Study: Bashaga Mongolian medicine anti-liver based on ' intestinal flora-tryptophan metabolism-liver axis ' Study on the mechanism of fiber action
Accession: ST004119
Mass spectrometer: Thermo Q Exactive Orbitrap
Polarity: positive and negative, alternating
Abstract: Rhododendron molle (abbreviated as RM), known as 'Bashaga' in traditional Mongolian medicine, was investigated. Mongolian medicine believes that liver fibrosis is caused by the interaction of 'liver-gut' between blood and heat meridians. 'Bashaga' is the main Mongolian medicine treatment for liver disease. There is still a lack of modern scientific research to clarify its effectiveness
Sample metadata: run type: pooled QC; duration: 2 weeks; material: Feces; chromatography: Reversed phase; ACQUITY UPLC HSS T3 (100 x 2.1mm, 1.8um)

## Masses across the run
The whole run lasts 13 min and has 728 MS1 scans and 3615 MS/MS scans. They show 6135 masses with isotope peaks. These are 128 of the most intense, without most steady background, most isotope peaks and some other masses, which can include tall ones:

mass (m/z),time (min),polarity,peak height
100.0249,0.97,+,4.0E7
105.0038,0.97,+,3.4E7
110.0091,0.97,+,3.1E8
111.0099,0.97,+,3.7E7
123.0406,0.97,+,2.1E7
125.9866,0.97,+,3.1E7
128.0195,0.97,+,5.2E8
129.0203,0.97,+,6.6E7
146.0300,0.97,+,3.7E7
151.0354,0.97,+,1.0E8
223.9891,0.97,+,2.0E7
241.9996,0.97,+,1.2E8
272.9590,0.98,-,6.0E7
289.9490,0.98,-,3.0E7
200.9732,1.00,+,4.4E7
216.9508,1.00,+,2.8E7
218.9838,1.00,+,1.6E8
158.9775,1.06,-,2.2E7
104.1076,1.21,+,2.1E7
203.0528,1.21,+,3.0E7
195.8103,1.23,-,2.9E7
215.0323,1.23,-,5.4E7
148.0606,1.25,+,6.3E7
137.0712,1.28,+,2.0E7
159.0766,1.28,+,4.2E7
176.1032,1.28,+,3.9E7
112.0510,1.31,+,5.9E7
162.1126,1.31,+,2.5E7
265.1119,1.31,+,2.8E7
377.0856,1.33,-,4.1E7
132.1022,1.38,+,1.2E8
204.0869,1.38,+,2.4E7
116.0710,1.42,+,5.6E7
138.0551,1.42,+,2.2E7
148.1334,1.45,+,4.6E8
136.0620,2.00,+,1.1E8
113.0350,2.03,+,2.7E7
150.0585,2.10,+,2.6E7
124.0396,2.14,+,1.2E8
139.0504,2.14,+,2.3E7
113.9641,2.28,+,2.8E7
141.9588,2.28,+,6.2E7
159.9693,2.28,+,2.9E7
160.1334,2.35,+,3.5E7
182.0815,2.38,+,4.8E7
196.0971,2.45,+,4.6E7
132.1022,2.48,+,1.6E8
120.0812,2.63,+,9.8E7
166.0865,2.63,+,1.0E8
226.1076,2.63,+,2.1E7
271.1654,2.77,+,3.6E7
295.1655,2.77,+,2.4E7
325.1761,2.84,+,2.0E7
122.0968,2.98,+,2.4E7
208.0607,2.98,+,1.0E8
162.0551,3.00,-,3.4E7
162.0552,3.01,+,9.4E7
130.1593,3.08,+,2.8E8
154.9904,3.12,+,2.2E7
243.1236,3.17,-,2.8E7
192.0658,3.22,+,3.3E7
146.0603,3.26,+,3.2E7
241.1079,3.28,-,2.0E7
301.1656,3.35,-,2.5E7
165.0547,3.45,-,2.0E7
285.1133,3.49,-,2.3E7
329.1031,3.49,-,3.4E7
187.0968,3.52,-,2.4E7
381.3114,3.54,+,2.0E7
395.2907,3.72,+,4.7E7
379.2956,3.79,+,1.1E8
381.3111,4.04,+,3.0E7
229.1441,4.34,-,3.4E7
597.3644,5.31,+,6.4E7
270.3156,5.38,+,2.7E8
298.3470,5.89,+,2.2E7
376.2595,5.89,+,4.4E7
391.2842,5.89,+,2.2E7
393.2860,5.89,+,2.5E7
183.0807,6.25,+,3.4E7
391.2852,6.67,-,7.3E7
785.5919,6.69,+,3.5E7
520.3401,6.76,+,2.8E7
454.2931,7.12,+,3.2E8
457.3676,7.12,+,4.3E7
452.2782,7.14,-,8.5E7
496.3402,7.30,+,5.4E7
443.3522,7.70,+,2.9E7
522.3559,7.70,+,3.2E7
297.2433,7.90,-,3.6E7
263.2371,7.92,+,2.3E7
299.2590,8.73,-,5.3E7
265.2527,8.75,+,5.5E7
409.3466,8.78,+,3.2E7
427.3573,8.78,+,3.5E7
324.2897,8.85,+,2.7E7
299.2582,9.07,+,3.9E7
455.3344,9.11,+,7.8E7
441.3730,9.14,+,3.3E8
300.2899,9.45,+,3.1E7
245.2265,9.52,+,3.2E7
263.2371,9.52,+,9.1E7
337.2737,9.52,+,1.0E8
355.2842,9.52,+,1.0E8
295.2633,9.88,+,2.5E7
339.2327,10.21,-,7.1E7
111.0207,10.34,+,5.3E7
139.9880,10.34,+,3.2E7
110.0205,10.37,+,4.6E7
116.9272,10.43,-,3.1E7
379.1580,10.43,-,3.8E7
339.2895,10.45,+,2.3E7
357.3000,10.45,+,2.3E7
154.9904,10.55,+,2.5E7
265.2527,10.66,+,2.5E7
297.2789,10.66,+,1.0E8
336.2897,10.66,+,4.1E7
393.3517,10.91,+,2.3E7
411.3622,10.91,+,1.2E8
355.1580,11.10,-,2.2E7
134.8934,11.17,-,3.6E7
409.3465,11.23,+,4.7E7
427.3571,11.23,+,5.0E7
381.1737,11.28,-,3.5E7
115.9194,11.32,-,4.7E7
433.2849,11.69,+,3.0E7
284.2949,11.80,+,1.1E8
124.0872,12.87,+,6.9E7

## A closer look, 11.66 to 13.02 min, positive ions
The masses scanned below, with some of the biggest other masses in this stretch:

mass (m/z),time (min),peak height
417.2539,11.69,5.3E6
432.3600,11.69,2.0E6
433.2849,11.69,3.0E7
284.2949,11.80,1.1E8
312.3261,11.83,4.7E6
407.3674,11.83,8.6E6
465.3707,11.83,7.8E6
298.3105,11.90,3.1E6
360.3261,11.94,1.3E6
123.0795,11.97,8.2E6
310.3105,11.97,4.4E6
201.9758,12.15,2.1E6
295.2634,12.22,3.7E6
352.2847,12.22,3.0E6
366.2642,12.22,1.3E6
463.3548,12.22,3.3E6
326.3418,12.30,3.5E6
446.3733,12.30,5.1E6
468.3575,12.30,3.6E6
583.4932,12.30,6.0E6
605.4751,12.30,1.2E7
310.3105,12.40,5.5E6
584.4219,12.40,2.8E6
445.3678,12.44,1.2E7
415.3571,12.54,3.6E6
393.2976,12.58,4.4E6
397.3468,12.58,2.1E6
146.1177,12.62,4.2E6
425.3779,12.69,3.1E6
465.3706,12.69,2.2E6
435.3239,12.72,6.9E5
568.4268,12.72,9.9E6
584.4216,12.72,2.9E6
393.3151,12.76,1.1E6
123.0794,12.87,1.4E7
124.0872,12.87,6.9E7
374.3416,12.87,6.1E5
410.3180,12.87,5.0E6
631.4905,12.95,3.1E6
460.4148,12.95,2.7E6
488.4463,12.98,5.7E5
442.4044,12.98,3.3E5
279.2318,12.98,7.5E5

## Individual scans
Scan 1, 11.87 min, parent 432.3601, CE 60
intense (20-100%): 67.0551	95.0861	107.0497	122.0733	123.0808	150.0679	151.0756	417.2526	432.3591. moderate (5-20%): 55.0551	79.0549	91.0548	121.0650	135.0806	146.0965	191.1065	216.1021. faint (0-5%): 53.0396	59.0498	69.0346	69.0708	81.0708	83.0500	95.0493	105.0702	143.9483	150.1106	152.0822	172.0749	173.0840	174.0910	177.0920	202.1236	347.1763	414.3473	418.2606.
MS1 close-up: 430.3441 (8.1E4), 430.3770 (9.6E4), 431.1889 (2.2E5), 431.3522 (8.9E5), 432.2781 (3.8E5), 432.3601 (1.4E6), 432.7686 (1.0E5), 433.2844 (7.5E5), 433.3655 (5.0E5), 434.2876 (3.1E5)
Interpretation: By mass alone: 135.0806 C9H11O+, 123.0808 C8H11O+, 121.0650 C8H9O+, 107.0497 C7H7O+, 95.0861 C7H11+, 91.0548 C7H7+, 79.0549 C6H7+.

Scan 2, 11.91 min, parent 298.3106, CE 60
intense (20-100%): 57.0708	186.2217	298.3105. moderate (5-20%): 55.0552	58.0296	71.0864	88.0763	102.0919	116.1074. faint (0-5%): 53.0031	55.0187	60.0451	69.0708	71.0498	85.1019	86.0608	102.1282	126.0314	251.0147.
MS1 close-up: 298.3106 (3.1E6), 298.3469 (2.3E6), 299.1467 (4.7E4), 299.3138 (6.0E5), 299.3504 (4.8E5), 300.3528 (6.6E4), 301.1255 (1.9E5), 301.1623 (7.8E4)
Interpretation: Ion C19H40NO+, likely [M+H]+ of C19H39NO; structure open. Likely class: Fatty Acyls.
Structure candidates for C19H39NO [M+H]+, most likely first:
N-methyloctadecanamide, CCCCCCCCCCCCCCCCCC(=O)NC: 0.14
none of these: 0.86
Annotated peaks:
m/z 298.3105 C19H40NO+ precursor
m/z 186.2217 C12H28N+ (C7H12O lost)
m/z 116.1074 C6H14NO+ (C13H26 lost)
m/z 102.1282 C6H16N+ (C13H24O lost)
m/z 102.0919 C5H12NO+ (C14H28 lost)
m/z 88.0763 C4H10NO+
m/z 85.1019 C6H13+
m/z 71.0864 C5H11+
m/z 58.0296 C2H4NO+
m/z 57.0708 C4H9+
m/z 55.0552 C4H7+

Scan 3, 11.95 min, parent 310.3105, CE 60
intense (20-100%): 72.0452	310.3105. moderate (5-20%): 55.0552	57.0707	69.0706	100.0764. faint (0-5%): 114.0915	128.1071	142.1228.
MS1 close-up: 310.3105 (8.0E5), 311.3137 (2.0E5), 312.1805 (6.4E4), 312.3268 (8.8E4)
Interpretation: Likely the lipid FA 18:1 amide of dimethylamine (C20H39NO, [M+H]+).
Annotated peaks:
m/z 310.3105 C20H40NO+ precursor
m/z 114.0915 C6H12NO+ (C14H28 lost)
m/z 100.0764 C5H10NO+
m/z 72.0452 C3H6NO+
m/z 69.0706 C5H9+
m/z 57.0707 C4H9+
m/z 55.0552 C4H7+

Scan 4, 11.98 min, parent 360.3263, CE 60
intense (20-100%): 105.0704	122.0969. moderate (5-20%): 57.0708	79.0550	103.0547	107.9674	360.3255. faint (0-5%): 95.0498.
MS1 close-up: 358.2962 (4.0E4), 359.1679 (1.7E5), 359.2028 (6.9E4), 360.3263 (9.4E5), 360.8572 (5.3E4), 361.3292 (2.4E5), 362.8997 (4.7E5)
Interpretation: Ion C24H42NO+, likely [M+H]+ of C24H41NO; structure open. Likely class: Fatty Acyls.
Annotated peaks:
m/z 360.3255 C24H42NO+ precursor
m/z 122.0969 C8H12N+
m/z 105.0704 C8H9+
m/z 103.0547 C8H7+
m/z 79.0550 C6H7+
m/z 57.0708 C4H9+

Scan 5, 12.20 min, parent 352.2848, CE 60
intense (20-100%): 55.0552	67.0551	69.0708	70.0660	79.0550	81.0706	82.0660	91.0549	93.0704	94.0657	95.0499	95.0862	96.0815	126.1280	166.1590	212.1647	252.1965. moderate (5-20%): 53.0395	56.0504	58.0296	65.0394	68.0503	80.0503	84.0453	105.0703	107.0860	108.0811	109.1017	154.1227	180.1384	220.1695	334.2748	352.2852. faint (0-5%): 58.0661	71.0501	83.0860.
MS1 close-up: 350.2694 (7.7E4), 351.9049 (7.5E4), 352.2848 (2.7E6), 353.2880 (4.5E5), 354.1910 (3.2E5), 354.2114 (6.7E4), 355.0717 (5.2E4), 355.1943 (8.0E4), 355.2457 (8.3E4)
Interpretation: The ion is C21H38NO3+.
Annotated peaks:
m/z 352.2852 C21H38NO3+ precursor
m/z 334.2748 C21H36NO2+ (H2O lost)
m/z 252.1965 C15H26NO2+ (C6H12O lost)
m/z 212.1647 C12H22NO2+ (C9H16O lost)
m/z 180.1384 C11H18NO+ (C10H20O2 lost)
m/z 166.1590 C11H20N+ (C10H18O3 lost)
m/z 154.1227 C9H16NO+ (C12H22O2 lost)
m/z 126.1280 C8H16N+
m/z 109.1017 C8H13+
m/z 108.0811 C7H10N+
m/z 107.0860 C8H11+
m/z 105.0703 C8H9+
m/z 96.0815 C6H10N+
m/z 95.0862 C7H11+
m/z 95.0499 C6H7O+
m/z 94.0657 C6H8N+
m/z 93.0704 C7H9+
m/z 91.0549 C7H7+
m/z 84.0453 C4H6NO+
m/z 83.0860 C6H11+
m/z 82.0660 C5H8N+
m/z 81.0706 C6H9+
m/z 80.0503 C5H6N+
m/z 79.0550 C6H7+
m/z 71.0501 C4H7O+
m/z 70.0660 C4H8N+
m/z 69.0708 C5H9+
m/z 68.0503 C4H6N+
m/z 67.0551 C5H7+
m/z 65.0394 C5H5+
m/z 58.0661 C3H8N+
m/z 58.0296 C2H4NO+
m/z 56.0504 C3H6N+
m/z 55.0552 C4H7+
m/z 53.0395 C4H5+

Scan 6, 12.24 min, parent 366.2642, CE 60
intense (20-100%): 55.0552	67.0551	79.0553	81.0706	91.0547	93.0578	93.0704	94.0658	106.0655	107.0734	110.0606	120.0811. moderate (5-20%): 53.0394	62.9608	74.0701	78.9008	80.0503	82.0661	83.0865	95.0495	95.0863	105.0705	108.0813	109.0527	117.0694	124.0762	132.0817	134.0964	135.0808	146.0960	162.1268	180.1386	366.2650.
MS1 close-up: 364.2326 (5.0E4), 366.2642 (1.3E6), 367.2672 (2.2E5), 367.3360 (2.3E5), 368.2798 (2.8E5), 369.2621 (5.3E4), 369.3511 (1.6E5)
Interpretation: The ion is C21H36NO4+.
Annotated peaks:
m/z 366.2650 C21H36NO4+ precursor
m/z 180.1386 C11H18NO+ (C10H18O3 lost)
m/z 135.0808 C9H11O+
m/z 134.0964 C9H12N+
m/z 132.0817 C9H10N+
m/z 124.0762 C7H10NO+
m/z 120.0811 C8H10N+
m/z 110.0606 C6H8NO+
m/z 109.0527 C6H7NO+•
m/z 108.0813 C7H10N+
m/z 107.0734 C7H9N+•
m/z 106.0655 C7H8N+
m/z 105.0705 C8H9+
m/z 95.0863 C7H11+
m/z 95.0495 C6H7O+
m/z 94.0658 C6H8N+
m/z 93.0704 C7H9+
m/z 93.0578 C6H7N+•
m/z 91.0547 C7H7+
m/z 83.0865 C6H11+
m/z 82.0661 C5H8N+
m/z 81.0706 C6H9+
m/z 80.0503 C5H6N+
m/z 79.0553 C6H7+
m/z 67.0551 C5H7+
m/z 55.0552 C4H7+
m/z 53.0394 C4H5+

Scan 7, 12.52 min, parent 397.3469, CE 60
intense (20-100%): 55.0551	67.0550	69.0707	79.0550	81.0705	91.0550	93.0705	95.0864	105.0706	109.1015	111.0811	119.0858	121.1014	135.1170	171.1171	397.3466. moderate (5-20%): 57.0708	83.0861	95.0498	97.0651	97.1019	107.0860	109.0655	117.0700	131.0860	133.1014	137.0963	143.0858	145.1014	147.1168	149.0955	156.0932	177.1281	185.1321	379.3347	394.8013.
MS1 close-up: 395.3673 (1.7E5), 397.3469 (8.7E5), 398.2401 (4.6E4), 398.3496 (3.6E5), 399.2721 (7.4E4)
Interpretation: The ion is C28H45O+.
Structure candidates for C28H44O [M+H]+, most likely first:
Vitamin D2, C=C1CCC(O)CC1=CC=C1CCCC2(C)C1CCC2C(C)C=CC(C)C(C)C: 0.19
C=C1C(=O)CCCCC1=CC=C1CCCC2(C)C1CCC2C(C)CCCC(C)C: 0.04
none of these: 0.77
Annotated peaks:
m/z 397.3466 C28H45O+ precursor
m/z 177.1281 C12H17O+
m/z 171.1171 C13H15+
m/z 147.1168 C11H15+
m/z 145.1014 C11H13+
m/z 143.0858 C11H11+
m/z 137.0963 C9H13O+
m/z 135.1170 C10H15+
m/z 133.1014 C10H13+
m/z 131.0860 C10H11+
m/z 121.1014 C9H13+
m/z 119.0858 C9H11+
m/z 117.0700 C9H9+
m/z 111.0811 C7H11O+
m/z 109.1015 C8H13+
m/z 109.0655 C7H9O+
m/z 107.0860 C8H11+
m/z 105.0706 C8H9+
m/z 97.1019 C7H13+
m/z 97.0651 C6H9O+
m/z 95.0864 C7H11+
m/z 95.0498 C6H7O+
m/z 93.0705 C7H9+
m/z 91.0550 C7H7+
m/z 83.0861 C6H11+
m/z 81.0705 C6H9+
m/z 79.0550 C6H7+
m/z 69.0707 C5H9+
m/z 67.0550 C5H7+
m/z 57.0708 C4H9+
m/z 55.0551 C4H7+

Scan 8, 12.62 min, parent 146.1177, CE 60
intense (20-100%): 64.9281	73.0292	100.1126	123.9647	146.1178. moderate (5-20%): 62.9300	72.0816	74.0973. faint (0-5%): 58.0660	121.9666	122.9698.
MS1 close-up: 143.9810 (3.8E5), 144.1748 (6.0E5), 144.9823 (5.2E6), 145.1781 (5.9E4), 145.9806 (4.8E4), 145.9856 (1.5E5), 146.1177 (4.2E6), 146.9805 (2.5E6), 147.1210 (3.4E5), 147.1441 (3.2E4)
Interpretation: The ion is C7H16NO2+.

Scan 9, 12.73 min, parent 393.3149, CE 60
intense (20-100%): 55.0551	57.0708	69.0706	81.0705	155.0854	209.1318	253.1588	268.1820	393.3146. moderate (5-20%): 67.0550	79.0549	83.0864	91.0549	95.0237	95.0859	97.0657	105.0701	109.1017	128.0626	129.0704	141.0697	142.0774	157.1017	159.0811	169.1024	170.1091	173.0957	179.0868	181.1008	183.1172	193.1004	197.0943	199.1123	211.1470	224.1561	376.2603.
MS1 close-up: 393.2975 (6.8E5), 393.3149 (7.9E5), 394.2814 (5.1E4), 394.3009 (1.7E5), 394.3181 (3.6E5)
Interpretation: By mass alone: 169.1024 C13H13+, 157.1017 C12H13+, 129.0704 C10H9+, 109.1017 C8H13+, 105.0701 C8H9+, 97.0657 C6H9O+, 95.0859 C7H11+, 91.0549 C7H7+, 83.0864 C6H11+, 81.0705 C6H9+, 79.0549 C6H7+, 69.0706 C5H9+, 67.0550 C5H7+.

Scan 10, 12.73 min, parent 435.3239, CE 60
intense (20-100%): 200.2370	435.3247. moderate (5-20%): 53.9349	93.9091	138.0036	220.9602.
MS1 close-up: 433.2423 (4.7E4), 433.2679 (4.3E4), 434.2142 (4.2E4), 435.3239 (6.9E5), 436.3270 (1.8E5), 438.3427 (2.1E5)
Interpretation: The ion is C28H44NaO2+. This ion alone may not settle the call.

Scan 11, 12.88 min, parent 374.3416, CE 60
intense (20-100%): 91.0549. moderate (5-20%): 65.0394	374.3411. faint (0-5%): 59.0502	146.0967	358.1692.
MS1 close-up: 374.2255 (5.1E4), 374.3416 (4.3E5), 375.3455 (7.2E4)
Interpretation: The ion is C25H44NO+. Likely class: Fatty Acyls.
Annotated peaks:
m/z 374.3411 C25H44NO+ precursor
m/z 91.0549 C7H7+
m/z 65.0394 C5H5+

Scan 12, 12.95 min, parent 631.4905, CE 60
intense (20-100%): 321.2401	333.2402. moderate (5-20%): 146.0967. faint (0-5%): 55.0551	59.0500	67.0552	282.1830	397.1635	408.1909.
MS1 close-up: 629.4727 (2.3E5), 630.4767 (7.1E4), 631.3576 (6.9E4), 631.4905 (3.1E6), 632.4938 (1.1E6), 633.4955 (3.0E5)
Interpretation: Formula candidates: C34H67N2O8+, score 0.31. By mass alone: 146.0967 C10H12N+.

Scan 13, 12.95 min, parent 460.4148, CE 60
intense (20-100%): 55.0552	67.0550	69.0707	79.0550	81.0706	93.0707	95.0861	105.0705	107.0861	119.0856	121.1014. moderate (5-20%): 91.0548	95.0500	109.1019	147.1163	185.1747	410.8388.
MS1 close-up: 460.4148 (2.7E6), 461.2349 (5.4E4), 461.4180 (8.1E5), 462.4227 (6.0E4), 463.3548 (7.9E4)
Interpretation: Ion C30H54NO2+, likely [M+NH4]+ of C30H50O2; structure open.
Annotated peaks:
m/z 121.1014 C9H13+
m/z 119.0856 C9H11+
m/z 109.1019 C8H13+
m/z 107.0861 C8H11+
m/z 105.0705 C8H9+
m/z 95.0861 C7H11+
m/z 95.0500 C6H7O+
m/z 93.0707 C7H9+
m/z 91.0548 C7H7+
m/z 81.0706 C6H9+
m/z 79.0550 C6H7+
m/z 69.0707 C5H9+
m/z 67.0550 C5H7+
m/z 55.0552 C4H7+

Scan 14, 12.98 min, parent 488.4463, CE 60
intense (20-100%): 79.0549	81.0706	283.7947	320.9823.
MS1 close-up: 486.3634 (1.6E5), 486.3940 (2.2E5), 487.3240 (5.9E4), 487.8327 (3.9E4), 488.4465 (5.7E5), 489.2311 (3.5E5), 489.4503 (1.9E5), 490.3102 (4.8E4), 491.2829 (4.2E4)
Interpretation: The ion is C32H58NO2+.
Annotated peaks:
m/z 81.0706 C6H9+
m/z 79.0549 C6H7+

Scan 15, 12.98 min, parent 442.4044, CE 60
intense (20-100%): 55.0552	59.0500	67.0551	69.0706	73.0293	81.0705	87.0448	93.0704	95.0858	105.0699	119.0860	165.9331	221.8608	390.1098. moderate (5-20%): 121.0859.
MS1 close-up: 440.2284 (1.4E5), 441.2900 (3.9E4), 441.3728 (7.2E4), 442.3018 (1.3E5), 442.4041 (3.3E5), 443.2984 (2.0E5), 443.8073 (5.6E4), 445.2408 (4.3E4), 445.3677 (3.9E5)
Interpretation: Ion formula probably C30H52NO+.
Annotated peaks:
m/z 119.0860 C9H11+
m/z 105.0699 C8H9+
m/z 95.0858 C7H11+
m/z 93.0704 C7H9+
m/z 81.0705 C6H9+
m/z 69.0706 C5H9+
m/z 67.0551 C5H7+
m/z 59.0500 C3H7O+
m/z 55.0552 C4H7+

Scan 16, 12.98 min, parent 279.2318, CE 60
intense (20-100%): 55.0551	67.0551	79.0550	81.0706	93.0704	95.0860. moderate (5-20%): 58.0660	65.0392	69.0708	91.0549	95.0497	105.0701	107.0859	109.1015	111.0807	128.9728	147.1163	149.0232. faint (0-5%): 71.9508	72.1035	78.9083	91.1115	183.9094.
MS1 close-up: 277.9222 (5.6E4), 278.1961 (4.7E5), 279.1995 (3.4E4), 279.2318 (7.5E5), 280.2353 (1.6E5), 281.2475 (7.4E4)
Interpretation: Ion C18H31O2+, likely [M+H]+ of C18H30O2; structure open. Likely class: Fatty Acyls.
Annotated peaks:
m/z 111.0807 C7H11O+ (C11H20O lost)
m/z 109.1015 C8H13+ (C10H18O2 lost)
m/z 107.0859 C8H11+ (C10H20O2 lost)
m/z 105.0701 C8H9+ (C10H22O2 lost)
m/z 95.0860 C7H11+ (C11H20O2 lost)
m/z 95.0497 C6H7O+ (C12H24O lost)
m/z 93.0704 C7H9+ (C11H22O2 lost)
m/z 91.0549 C7H7+ (C11H24O2 lost)
m/z 81.0706 C6H9+ (C12H22O2 lost)
m/z 79.0550 C6H7+
m/z 69.0708 C5H9+
m/z 67.0551 C5H7+
m/z 65.0392 C5H5+
m/z 55.0551 C4H7+

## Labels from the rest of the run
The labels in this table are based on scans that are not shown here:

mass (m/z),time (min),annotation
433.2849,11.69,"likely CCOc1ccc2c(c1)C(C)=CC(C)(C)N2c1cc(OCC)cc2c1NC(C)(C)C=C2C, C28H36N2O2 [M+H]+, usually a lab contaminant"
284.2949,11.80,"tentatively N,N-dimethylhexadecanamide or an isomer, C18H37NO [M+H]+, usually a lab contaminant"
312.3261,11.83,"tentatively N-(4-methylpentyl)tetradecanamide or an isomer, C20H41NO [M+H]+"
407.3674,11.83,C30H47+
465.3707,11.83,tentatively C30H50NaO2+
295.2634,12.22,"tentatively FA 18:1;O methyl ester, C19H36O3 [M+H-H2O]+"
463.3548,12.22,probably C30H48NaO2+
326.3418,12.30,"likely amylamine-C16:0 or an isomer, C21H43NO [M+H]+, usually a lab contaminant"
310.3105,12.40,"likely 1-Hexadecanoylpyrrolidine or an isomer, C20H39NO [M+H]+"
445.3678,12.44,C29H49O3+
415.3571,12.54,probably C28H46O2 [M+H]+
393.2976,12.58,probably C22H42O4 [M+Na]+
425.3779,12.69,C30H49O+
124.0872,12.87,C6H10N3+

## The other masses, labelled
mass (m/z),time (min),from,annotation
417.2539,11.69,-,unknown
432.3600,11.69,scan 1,unknown
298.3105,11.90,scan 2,probably C19H39NO [M+H]+
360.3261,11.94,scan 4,probably C24H41NO [M+H]+
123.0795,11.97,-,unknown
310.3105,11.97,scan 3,"likely FA 18:1 amide of dimethylamine, C20H39NO [M+H]+, usually a lab contaminant"
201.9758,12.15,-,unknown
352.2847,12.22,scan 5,C21H38NO3+
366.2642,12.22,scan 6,C21H36NO4+
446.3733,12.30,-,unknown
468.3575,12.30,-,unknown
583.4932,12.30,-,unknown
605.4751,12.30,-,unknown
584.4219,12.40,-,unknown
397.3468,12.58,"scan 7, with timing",probably [M+H-H2O]+ of the molecule that gives 415.3571 (C28H46O2)
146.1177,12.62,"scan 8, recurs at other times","probably C7H16NO2+ (perhaps background, or a peak's tail)"
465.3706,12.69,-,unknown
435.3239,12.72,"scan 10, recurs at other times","probably C28H44NaO2+ (perhaps background, or a peak's tail)"
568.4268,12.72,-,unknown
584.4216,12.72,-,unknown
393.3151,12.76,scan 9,unknown
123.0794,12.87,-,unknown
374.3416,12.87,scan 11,C25H44NO+
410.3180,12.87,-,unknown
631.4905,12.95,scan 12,unknown
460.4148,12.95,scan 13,probably C30H50O2 [M+NH4]+
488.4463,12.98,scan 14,C32H58NO2+
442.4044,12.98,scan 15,tentatively C30H52NO+
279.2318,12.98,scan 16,probably C18H30O2 [M+H]+

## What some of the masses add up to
- At 12.54 min, 2 masses probably come from one molecule, C28H46O2: 415.3571 [M+H]+ and 397.3468 [M+H-H2O]+.